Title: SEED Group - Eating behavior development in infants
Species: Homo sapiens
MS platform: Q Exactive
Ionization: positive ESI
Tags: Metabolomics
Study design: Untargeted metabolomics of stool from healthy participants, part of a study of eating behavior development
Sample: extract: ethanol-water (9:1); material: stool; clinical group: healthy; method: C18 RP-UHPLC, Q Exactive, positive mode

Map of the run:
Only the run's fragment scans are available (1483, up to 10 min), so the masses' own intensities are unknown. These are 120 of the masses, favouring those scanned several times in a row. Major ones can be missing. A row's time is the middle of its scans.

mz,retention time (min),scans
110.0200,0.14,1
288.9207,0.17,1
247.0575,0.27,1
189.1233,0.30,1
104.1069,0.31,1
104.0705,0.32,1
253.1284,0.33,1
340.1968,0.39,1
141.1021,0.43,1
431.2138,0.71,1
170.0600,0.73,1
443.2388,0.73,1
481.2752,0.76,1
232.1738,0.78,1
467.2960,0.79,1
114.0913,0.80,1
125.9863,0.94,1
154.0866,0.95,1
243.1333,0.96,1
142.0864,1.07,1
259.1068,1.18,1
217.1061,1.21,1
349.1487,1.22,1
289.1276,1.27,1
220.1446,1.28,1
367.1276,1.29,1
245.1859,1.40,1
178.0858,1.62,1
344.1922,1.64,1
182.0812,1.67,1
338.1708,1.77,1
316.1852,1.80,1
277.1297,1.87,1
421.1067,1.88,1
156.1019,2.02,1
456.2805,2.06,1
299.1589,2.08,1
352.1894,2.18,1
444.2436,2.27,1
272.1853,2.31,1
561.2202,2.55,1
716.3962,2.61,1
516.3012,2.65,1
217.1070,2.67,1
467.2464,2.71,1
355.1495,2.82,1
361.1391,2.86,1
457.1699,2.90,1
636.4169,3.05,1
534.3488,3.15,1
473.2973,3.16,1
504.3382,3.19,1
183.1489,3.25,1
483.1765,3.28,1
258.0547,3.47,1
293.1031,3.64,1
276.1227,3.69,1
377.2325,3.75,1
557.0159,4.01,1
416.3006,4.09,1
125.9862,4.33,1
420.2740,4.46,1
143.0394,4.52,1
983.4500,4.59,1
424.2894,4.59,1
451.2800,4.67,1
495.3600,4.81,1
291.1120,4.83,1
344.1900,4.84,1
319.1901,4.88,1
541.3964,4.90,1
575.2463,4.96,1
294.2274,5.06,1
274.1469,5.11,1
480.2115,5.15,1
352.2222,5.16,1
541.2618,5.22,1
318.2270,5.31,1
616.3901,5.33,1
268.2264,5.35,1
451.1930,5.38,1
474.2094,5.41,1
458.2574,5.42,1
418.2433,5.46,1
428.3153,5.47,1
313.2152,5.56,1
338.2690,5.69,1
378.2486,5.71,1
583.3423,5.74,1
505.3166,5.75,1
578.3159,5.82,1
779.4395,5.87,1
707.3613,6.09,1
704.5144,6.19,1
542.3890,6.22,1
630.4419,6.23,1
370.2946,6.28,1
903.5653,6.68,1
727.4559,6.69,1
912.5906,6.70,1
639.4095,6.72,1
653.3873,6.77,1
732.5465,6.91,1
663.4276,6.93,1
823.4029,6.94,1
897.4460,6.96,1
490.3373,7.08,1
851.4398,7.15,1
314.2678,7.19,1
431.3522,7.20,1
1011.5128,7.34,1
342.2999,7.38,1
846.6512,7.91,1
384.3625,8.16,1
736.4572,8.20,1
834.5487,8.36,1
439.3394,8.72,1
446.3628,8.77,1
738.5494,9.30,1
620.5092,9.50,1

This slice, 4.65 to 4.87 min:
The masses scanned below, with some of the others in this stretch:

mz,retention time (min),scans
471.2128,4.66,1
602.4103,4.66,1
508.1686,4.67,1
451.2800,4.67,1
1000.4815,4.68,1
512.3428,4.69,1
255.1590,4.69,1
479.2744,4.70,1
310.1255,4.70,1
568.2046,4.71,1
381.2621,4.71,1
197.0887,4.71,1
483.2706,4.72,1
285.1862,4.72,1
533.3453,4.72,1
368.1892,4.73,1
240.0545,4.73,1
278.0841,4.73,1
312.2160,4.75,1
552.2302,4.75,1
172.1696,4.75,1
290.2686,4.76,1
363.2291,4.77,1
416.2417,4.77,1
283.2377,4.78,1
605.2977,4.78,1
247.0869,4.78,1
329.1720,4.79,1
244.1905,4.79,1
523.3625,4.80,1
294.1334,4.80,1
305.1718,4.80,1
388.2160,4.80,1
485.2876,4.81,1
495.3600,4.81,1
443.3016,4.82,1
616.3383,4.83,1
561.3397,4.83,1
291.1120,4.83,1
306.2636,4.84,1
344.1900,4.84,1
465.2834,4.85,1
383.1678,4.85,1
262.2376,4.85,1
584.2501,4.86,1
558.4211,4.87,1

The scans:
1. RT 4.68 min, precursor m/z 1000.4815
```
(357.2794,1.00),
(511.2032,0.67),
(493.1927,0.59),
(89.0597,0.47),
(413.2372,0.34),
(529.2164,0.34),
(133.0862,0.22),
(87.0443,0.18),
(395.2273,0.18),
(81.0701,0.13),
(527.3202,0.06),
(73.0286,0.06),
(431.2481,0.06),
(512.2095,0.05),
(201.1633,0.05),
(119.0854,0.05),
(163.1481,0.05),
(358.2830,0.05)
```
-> Small ions: 119.0854 C9H11+, 89.0597 C4H9O2+, 87.0443 C4H7O2+, 81.0701 C6H9+, 73.0286 C3H5O2+. Possible markers: 89.0597 (polyethylene glycol unit).

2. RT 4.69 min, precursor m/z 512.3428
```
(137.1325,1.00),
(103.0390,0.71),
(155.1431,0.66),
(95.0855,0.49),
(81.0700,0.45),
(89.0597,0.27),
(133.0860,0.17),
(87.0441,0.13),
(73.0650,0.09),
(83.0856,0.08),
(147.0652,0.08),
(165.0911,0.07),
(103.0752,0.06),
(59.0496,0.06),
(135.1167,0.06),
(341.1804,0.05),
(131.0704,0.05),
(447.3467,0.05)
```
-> Likely formula C24H46O10 ([M+NH4]+, ion C24H50NO10+). A better scan would help confirm this.
Peak formulas, by exact mass:
  341.1804 C14H29O9+
  165.0911 C10H13O2+
  155.1431 C10H19O+
  147.0652 C6H11O4+
  137.1325 C10H17+
  135.1167 C10H15+
  131.0704 C6H11O3+
  103.0752 C5H11O2+
  103.0390 C4H7O3+
  95.0855 C7H11+
  89.0597 C4H9O2+
  87.0441 C4H7O2+
  83.0856 C6H11+
  81.0700 C6H9+
  73.0650 C4H9O+
  59.0496 C3H7O+

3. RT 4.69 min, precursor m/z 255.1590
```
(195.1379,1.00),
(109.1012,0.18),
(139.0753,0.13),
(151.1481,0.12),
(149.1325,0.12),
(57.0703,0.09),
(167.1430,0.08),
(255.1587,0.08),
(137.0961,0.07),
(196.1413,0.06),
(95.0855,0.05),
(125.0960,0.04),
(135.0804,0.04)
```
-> Ion formula C14H23O4+; adduct and structure open.
Peak formulas, by exact mass:
  255.1587 C14H23O4+ (precursor)
  195.1379 C12H19O2+ (C2H4O2 lost)
  167.1430 C11H19O+ (C3H4O3 lost)
  151.1481 C11H19+
  149.1325 C11H17+
  139.0753 C8H11O2+
  137.0961 C9H13O+
  135.0804 C9H11O+
  125.0960 C8H13O+
  109.1012 C8H13+
  95.0855 C7H11+
  57.0703 C4H9+

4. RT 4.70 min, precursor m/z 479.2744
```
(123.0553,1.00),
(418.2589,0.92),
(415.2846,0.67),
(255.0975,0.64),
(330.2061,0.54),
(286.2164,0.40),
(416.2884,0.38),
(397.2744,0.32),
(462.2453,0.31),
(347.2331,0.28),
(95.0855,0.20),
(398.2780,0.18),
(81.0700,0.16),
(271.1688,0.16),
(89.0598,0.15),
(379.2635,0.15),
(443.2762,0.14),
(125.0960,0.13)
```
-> Ion formula probably C25H39N2O7+.
Peak formulas, by exact mass:
  418.2589 C24H36NO5+ (CH3NO2 lost)
  347.2331 C20H31N2O3+
  330.2061 C20H28NO3+
  286.2164 C19H28NO+
  271.1688 C18H23O2+
  255.0975 C11H15N2O5+
  125.0960 C8H13O+
  123.0553 C6H7N2O+
  95.0855 C7H11+
  81.0700 C6H9+

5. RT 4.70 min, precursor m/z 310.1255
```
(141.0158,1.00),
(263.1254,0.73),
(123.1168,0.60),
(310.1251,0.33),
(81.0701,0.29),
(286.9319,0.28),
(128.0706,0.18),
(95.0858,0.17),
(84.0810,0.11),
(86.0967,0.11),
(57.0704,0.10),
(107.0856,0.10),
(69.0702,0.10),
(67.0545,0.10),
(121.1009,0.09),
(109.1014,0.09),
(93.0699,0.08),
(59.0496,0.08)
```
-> Small ions: 123.1168 C9H15+, 121.1009 C9H13+, 109.1014 C8H13+, 107.0856 C8H11+, 95.0858 C7H11+, 93.0699 C7H9+, 86.0967 C5H12N+, 84.0810 C5H10N+, 81.0701 C6H9+, 69.0702 C5H9+, 67.0545 C5H7+, 59.0496 C3H7O+, 57.0704 C4H9+.

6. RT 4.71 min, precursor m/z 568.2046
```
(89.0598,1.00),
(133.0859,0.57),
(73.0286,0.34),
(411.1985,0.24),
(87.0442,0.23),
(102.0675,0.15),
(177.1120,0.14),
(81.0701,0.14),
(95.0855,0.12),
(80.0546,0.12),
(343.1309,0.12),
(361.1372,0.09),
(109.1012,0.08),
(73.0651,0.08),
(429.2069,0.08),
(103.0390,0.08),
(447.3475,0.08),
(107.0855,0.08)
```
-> Small ions: 109.1012 C8H13+, 107.0855 C8H11+, 103.0390 C4H7O3+, 95.0855 C7H11+, 89.0598 C4H9O2+, 87.0442 C4H7O2+, 81.0701 C6H9+, 73.0651 C4H9O+, 73.0286 C3H5O2+. Possible markers: 89.0598 (polyethylene glycol unit).

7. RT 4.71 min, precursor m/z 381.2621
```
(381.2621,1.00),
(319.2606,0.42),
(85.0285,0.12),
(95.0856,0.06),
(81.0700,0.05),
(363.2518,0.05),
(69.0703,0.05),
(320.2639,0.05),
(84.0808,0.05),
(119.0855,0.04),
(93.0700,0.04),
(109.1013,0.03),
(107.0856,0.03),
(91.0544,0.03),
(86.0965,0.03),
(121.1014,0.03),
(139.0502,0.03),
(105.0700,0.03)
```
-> Precursor loses H2O to 363.2518. Small ions: 139.0502 C6H7N2O2+, 121.1014 C9H13+, 119.0855 C9H11+, 109.1013 C8H13+, 107.0856 C8H11+, 105.0700 C8H9+, 95.0856 C7H11+, 93.0700 C7H9+, 91.0544 C7H7+, 86.0965 C5H12N+, 85.0285 C4H5O2+, 84.0808 C5H10N+, 81.0700 C6H9+, 69.0703 C5H9+. Tentative formulas, best first: C18H33N6O3+ 0.23.

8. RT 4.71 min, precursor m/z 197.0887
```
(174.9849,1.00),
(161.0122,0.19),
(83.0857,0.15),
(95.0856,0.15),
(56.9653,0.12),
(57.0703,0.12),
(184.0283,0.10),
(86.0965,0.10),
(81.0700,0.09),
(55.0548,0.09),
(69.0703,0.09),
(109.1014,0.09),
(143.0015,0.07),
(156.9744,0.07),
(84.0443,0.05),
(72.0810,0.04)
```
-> Small ions: 86.0965 C5H12N+, 69.0703 C5H9+, 57.0703 C4H9+, 55.0548 C4H7+.

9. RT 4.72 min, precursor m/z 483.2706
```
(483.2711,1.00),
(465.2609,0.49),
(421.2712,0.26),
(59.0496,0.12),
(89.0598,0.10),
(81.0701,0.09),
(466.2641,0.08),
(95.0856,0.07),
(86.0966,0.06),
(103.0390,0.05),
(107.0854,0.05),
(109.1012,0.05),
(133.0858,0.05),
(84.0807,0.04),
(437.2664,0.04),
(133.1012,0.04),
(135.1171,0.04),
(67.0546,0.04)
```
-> Precursor loses H2O to 465.2609. Tentative formulas, best first: C24H39N2O8+ 0.75. Assuming C24H39N2O8+: assigned product ions: 465.2609 C24H37N2O7+, 437.2664 C23H37N2O6+, 421.2712 C23H37N2O5+, 135.1171 C10H15+, 109.1012 C8H13+, 107.0854 C8H11+, 103.0390 C4H7O3+, 95.0856 C7H11+, 89.0598 C4H9O2+, 86.0966 C5H12N+, 84.0807 C5H10N+, 81.0701 C6H9+, 67.0546 C5H7+, 59.0496 C3H7O+.

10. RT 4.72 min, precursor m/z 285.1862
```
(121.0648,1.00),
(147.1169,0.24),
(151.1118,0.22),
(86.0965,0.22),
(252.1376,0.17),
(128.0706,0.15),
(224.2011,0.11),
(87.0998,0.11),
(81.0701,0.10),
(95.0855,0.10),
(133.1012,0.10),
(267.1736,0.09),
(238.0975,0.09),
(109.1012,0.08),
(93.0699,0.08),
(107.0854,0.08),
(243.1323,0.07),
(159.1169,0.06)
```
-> Small ions: 159.1169 C12H15+, 151.1118 C10H15O+, 147.1169 C11H15+, 121.0648 C8H9O+, 109.1012 C8H13+, 107.0854 C8H11+, 95.0855 C7H11+, 93.0699 C7H9+, 81.0701 C6H9+.

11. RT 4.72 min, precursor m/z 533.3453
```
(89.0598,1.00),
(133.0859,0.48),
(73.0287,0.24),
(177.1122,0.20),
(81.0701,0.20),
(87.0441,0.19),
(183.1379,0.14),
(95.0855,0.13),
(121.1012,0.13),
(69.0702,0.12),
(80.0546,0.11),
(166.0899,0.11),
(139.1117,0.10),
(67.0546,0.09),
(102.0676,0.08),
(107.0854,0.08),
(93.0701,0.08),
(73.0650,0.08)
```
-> Small ions: 121.1012 C9H13+, 107.0854 C8H11+, 95.0855 C7H11+, 93.0701 C7H9+, 89.0598 C4H9O2+, 87.0441 C4H7O2+, 81.0701 C6H9+, 73.0650 C4H9O+, 73.0287 C3H5O2+, 69.0702 C5H9+, 67.0546 C5H7+. Possible markers: 89.0598 (polyethylene glycol unit). Tentative formulas, best first: C31H49O7+ 0.29.

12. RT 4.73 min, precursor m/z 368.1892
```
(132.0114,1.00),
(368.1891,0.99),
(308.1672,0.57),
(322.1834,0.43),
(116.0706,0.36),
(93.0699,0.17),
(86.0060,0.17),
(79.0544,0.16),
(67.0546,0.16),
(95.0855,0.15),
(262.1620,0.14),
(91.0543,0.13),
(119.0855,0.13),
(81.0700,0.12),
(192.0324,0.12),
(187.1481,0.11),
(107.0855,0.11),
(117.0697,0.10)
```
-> Likely formula C19H29NO4S ([M+H]+, ion C19H30NO4S+).
Peak formulas, by exact mass:
  368.1891 C19H30NO4S+ (precursor)
  322.1834 C18H28NO2S+ (CH2O2 lost)
  308.1672 C17H26NO2S+ (C2H4O2 lost)
  262.1620 C16H24NS+
  192.0324 C6H10NO4S+
  187.1481 C14H19+
  132.0114 C4H6NO2S+
  119.0855 C9H11+
  117.0697 C9H9+
  116.0706 C5H10NO2+
  107.0855 C8H11+
  95.0855 C7H11+
  93.0699 C7H9+
  91.0543 C7H7+
  86.0060 C3H4NS+
  81.0700 C6H9+
  79.0544 C6H7+
  67.0546 C5H7+

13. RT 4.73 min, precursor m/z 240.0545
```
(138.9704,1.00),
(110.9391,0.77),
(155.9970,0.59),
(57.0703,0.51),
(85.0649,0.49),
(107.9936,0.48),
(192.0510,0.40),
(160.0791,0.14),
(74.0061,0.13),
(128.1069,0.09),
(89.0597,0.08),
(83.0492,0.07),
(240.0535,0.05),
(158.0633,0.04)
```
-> Precursor loses CH4S to 192.0510. Small ions: 89.0597 C4H9O2+, 85.0649 C5H9O+, 83.0492 C5H7O+, 57.0703 C4H9+.

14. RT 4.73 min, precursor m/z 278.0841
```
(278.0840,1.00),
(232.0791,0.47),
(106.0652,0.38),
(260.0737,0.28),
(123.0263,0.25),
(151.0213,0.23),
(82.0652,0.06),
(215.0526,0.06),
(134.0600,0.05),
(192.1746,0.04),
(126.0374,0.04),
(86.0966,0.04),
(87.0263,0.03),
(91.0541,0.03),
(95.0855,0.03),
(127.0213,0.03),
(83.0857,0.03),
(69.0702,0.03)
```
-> Likely formula C14H15NO3S ([M+H]+, ion C14H16NO3S+).
Peak formulas, by exact mass:
  278.0840 C14H16NO3S+ (precursor)
  260.0737 C14H14NO2S+ (H2O lost)
  232.0791 C13H14NOS+ (CH2O2 lost)
  215.0526 C13H11OS+ (CH5NO2 lost)
  151.0213 C8H7OS+
  134.0600 C8H8NO+
  127.0213 C6H7OS+
  126.0374 C6H8NS+
  123.0263 C7H7S+
  106.0652 C7H8N+
  95.0855 C7H11+
  91.0541 C7H7+
  87.0263 C4H7S+
  83.0857 C6H11+
  82.0652 C5H8N+
  69.0702 C5H9+

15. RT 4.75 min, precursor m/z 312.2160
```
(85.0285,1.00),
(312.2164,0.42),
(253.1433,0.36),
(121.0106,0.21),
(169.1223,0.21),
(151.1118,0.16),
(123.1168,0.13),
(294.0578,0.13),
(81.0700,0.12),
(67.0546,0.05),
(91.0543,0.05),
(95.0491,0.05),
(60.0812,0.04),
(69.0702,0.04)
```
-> Lipid: CAR 10:2 (C17H29NO4, [M+H]+). Double-bond position and branching are not determined.
Peak formulas, by exact mass:
  312.2164 C17H30NO4+ (precursor)
  253.1433 C14H21O4+ (C3H9N lost)
  169.1223 C10H17O2+
  151.1118 C10H15O+
  123.1168 C9H15+
  95.0491 C6H7O+
  91.0543 C7H7+
  85.0285 C4H5O2+
  81.0700 C6H9+
  69.0702 C5H9+
  67.0546 C5H7+
  60.0812 C3H10N+

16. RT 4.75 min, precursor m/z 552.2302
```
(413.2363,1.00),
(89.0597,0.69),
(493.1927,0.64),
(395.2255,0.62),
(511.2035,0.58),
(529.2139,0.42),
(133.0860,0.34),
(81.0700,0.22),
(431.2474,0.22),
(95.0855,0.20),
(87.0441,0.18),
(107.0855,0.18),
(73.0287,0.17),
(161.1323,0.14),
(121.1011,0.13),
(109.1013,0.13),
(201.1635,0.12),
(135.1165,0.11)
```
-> Small ions: 161.1323 C12H17+, 135.1165 C10H15+, 121.1011 C9H13+, 109.1013 C8H13+, 107.0855 C8H11+, 95.0855 C7H11+, 89.0597 C4H9O2+, 87.0441 C4H7O2+, 81.0700 C6H9+, 73.0287 C3H5O2+. Possible markers: 89.0597 (polyethylene glycol unit).

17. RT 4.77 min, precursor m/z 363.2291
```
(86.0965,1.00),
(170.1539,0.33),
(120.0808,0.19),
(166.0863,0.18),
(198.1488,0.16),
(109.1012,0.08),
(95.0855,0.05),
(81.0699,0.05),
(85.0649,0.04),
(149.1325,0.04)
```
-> Small ions: 120.0808 C8H10N+, 109.1012 C8H13+, 95.0855 C7H11+, 86.0965 C5H12N+. Possible markers: 120.0808 (phenylalanine immonium), 86.0965 (leucine or isoleucine immonium). Tentative formulas, best first: C20H31N2O4+ 0.17. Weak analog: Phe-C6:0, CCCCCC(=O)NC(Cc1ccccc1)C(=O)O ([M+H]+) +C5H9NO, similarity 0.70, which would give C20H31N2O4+.

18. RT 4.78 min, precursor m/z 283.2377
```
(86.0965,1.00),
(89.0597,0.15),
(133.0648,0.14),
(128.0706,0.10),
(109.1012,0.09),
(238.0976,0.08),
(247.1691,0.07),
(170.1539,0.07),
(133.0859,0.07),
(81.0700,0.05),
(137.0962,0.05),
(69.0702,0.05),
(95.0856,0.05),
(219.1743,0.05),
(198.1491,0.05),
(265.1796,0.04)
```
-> Small ions: 137.0962 C9H13O+, 128.0706 C6H10NO2+, 109.1012 C8H13+, 89.0597 C4H9O2+, 86.0965 C5H12N+, 81.0700 C6H9+. Possible markers: 86.0965 (leucine or isoleucine immonium). Tentative formulas, best first: C16H31N2O2+ 0.35. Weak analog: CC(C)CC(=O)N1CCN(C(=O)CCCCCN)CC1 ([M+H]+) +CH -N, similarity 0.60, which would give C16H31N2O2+.

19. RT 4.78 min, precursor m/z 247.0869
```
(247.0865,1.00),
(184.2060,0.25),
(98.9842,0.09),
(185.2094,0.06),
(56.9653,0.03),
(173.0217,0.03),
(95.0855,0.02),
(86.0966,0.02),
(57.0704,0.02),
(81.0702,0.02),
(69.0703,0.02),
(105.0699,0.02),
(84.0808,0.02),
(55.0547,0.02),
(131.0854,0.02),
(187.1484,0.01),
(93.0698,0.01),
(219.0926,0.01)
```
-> Small ions: 131.0854 C10H11+, 105.0699 C8H9+, 95.0855 C7H11+, 93.0698 C7H9+, 86.0966 C5H12N+, 84.0808 C5H10N+, 81.0702 C6H9+, 69.0703 C5H9+, 57.0704 C4H9+, 55.0547 C4H7+.

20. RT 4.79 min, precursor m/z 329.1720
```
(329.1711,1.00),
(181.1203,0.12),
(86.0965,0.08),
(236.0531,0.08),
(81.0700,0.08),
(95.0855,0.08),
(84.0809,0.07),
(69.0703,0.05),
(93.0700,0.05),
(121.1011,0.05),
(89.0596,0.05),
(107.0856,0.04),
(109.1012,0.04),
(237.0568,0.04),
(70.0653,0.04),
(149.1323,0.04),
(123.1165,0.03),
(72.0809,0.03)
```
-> Small ions: 149.1323 C11H17+, 123.1165 C9H15+, 121.1011 C9H13+, 109.1012 C8H13+, 107.0856 C8H11+, 95.0855 C7H11+, 93.0700 C7H9+, 89.0596 C4H9O2+, 86.0965 C5H12N+, 84.0809 C5H10N+, 81.0700 C6H9+, 72.0809 C4H10N+, 70.0653 C4H8N+, 69.0703 C5H9+. Possible markers: 89.0596 (polyethylene glycol unit), 86.0965 (leucine or isoleucine immonium), 84.0809 (lysine or pipecolate immonium).

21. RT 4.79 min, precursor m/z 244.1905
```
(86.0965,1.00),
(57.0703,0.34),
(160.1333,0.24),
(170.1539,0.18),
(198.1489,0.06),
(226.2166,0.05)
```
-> Likely formula C13H25NO3 ([M+H]+, ion C13H26NO3+). Class: Carboxylic acids and derivatives.
Peak formulas, by exact mass:
  198.1489 C11H20NO2+ (C2H6O lost)
  170.1539 C10H20NO+ (C3H6O2 lost)
  160.1333 C8H18NO2+ (C5H8O lost)
  86.0965 C5H12N+
  57.0703 C4H9+

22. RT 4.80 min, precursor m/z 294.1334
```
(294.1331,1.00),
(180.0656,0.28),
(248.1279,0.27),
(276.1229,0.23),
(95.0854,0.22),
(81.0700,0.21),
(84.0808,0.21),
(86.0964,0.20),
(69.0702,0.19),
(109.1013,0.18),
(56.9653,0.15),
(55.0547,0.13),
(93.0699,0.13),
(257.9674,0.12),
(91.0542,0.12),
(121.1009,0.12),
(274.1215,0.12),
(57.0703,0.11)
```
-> Ion formula C15H20NO5+; adduct and structure open.
Peak formulas, by exact mass:
  294.1331 C15H20NO5+ (precursor)
  276.1229 C15H18NO4+ (H2O lost)
  248.1279 C14H18NO3+ (CH2O2 lost)
  180.0656 C9H10NO3+
  121.1009 C9H13+
  109.1013 C8H13+
  95.0854 C7H11+
  93.0699 C7H9+
  91.0542 C7H7+
  86.0964 C5H12N+
  84.0808 C5H10N+
  81.0700 C6H9+
  69.0702 C5H9+
  57.0703 C4H9+
  55.0547 C4H7+

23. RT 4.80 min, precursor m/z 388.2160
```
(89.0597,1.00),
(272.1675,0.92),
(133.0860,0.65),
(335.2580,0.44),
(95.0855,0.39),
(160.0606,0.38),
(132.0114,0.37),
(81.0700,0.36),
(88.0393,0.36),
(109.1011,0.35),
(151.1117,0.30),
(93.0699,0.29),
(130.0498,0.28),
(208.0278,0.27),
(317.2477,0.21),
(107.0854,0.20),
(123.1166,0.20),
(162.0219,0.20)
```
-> Ion formula probably C19H34NO5S+.
Peak formulas, by exact mass:
  272.1675 C14H26NO2S+
  208.0278 C6H10NO5S+
  162.0219 C5H8NO3S+
  160.0606 C6H10NO4+
  151.1117 C10H15O+
  132.0114 C4H6NO2S+
  130.0498 C5H8NO3+
  123.1166 C9H15+
  109.1011 C8H13+
  107.0854 C8H11+
  95.0855 C7H11+
  93.0699 C7H9+
  88.0393 C3H6NO2+
  81.0700 C6H9+

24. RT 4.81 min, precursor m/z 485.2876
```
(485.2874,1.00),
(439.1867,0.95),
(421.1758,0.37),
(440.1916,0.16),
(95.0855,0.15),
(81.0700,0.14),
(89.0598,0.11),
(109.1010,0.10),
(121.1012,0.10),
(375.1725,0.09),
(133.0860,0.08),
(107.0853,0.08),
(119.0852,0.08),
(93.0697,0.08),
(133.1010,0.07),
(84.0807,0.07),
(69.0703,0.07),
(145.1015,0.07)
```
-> Small ions: 145.1015 C11H13+, 121.1012 C9H13+, 119.0852 C9H11+, 109.1010 C8H13+, 107.0853 C8H11+, 95.0855 C7H11+, 93.0697 C7H9+, 89.0598 C4H9O2+, 84.0807 C5H10N+, 81.0700 C6H9+, 69.0703 C5H9+.

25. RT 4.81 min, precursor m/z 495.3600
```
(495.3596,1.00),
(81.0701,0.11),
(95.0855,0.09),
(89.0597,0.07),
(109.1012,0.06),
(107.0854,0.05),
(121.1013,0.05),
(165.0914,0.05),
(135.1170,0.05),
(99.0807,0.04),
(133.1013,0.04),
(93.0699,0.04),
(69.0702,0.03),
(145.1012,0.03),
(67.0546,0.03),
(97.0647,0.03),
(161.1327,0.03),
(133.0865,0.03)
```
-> Small ions: 161.1327 C12H17+, 145.1012 C11H13+, 135.1170 C10H15+, 121.1013 C9H13+, 109.1012 C8H13+, 107.0854 C8H11+, 99.0807 C6H11O+, 95.0855 C7H11+, 93.0699 C7H9+, 89.0597 C4H9O2+, 81.0701 C6H9+, 69.0702 C5H9+, 67.0546 C5H7+. Possible markers: 89.0597 (polyethylene glycol unit).

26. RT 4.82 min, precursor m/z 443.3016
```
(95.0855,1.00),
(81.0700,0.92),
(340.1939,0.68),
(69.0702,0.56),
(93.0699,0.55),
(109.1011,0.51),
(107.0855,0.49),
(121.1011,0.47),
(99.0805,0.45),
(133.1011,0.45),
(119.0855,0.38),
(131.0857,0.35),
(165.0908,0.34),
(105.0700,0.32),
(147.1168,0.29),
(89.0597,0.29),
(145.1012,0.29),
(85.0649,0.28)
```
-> Small ions: 147.1168 C11H15+, 145.1012 C11H13+, 131.0857 C10H11+, 121.1011 C9H13+, 119.0855 C9H11+, 109.1011 C8H13+, 107.0855 C8H11+, 105.0700 C8H9+, 99.0805 C6H11O+, 95.0855 C7H11+, 93.0699 C7H9+, 89.0597 C4H9O2+, 85.0649 C5H9O+, 81.0700 C6H9+, 69.0702 C5H9+. Possible markers: 89.0597 (polyethylene glycol unit).

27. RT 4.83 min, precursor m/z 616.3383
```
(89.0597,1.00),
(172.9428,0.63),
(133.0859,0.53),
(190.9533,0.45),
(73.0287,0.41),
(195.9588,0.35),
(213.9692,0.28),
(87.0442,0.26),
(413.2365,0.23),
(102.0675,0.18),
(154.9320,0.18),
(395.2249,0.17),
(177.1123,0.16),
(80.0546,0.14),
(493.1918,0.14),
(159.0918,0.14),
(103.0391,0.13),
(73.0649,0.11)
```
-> Small ions: 159.0918 C10H11N2+, 103.0391 C4H7O3+, 89.0597 C4H9O2+, 87.0442 C4H7O2+, 73.0649 C4H9O+, 73.0287 C3H5O2+. Possible markers: 89.0597 (polyethylene glycol unit).

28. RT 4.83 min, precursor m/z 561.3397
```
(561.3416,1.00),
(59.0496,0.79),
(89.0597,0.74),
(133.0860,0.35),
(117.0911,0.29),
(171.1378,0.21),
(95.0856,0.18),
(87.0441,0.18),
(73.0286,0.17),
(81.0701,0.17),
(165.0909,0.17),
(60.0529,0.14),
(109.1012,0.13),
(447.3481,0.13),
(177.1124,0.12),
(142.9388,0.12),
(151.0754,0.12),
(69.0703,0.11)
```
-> Ion formula probably C30H50NaO8+. This ion alone may not settle the call.
Peak formulas, by exact mass:
  561.3416 C30H50NaO8+ (precursor)
  447.3481 C28H47O4+
  171.1378 C10H19O2+
  165.0909 C10H13O2+
  151.0754 C9H11O2+
  117.0911 C6H13O2+
  109.1012 C8H13+
  95.0856 C7H11+
  87.0441 C4H7O2+
  81.0701 C6H9+
  73.0286 C3H5O2+
  69.0703 C5H9+
  59.0496 C3H7O+

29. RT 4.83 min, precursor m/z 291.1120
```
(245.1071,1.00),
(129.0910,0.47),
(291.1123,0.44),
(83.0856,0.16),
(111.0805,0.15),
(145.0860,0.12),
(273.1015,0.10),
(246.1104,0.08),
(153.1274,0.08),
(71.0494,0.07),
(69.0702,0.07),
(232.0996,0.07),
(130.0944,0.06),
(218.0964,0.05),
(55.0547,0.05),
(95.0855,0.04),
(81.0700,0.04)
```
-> Ion formula probably C18H15N2O2+.
Peak formulas, by exact mass:
  291.1123 C18H15N2O2+ (precursor)
  273.1015 C18H13N2O+ (H2O lost)
  245.1071 C17H13N2+ (CH2O2 lost)
  218.0964 C16H12N+ (C2H3NO2 lost)
  81.0700 C6H9+
  71.0494 C4H7O+
  55.0547 C4H7+

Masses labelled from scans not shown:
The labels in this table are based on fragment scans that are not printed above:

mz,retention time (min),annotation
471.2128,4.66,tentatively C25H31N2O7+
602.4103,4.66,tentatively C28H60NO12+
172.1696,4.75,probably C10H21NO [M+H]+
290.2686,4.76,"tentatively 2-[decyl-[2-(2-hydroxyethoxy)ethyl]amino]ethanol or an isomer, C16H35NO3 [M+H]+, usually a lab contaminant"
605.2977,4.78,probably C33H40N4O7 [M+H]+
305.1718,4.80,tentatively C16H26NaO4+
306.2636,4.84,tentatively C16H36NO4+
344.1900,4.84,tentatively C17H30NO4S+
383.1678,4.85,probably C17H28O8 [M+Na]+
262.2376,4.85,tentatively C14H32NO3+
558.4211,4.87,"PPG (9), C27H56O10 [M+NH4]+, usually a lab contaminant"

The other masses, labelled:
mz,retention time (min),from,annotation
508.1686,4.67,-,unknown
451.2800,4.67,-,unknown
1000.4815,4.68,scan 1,unknown
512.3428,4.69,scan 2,probably C24H46O10 [M+NH4]+
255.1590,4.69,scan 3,C14H23O4+
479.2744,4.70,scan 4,tentatively C25H39N2O7+
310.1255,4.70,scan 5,unknown
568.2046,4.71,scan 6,unknown
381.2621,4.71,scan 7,unknown
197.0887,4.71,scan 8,unknown
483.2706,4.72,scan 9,unknown
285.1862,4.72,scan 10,unknown
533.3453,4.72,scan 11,unknown
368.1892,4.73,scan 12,probably C19H29NO4S [M+H]+
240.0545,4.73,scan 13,unknown
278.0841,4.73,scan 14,probably C14H15NO3S [M+H]+
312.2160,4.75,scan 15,"CAR 10:2, C17H29NO4 [M+H]+"
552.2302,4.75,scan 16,unknown
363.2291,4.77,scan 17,unknown
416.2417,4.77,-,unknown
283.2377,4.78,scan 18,unknown
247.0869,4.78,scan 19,unknown
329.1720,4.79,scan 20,unknown
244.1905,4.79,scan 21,probably C13H25NO3 [M+H]+
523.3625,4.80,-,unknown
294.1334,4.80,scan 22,C15H20NO5+
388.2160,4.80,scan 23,tentatively C19H34NO5S+
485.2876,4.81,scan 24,unknown
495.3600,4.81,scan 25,unknown
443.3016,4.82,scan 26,unknown
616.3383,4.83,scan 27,unknown
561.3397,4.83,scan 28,tentatively C30H50NaO8+
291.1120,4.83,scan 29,tentatively C18H15N2O2+
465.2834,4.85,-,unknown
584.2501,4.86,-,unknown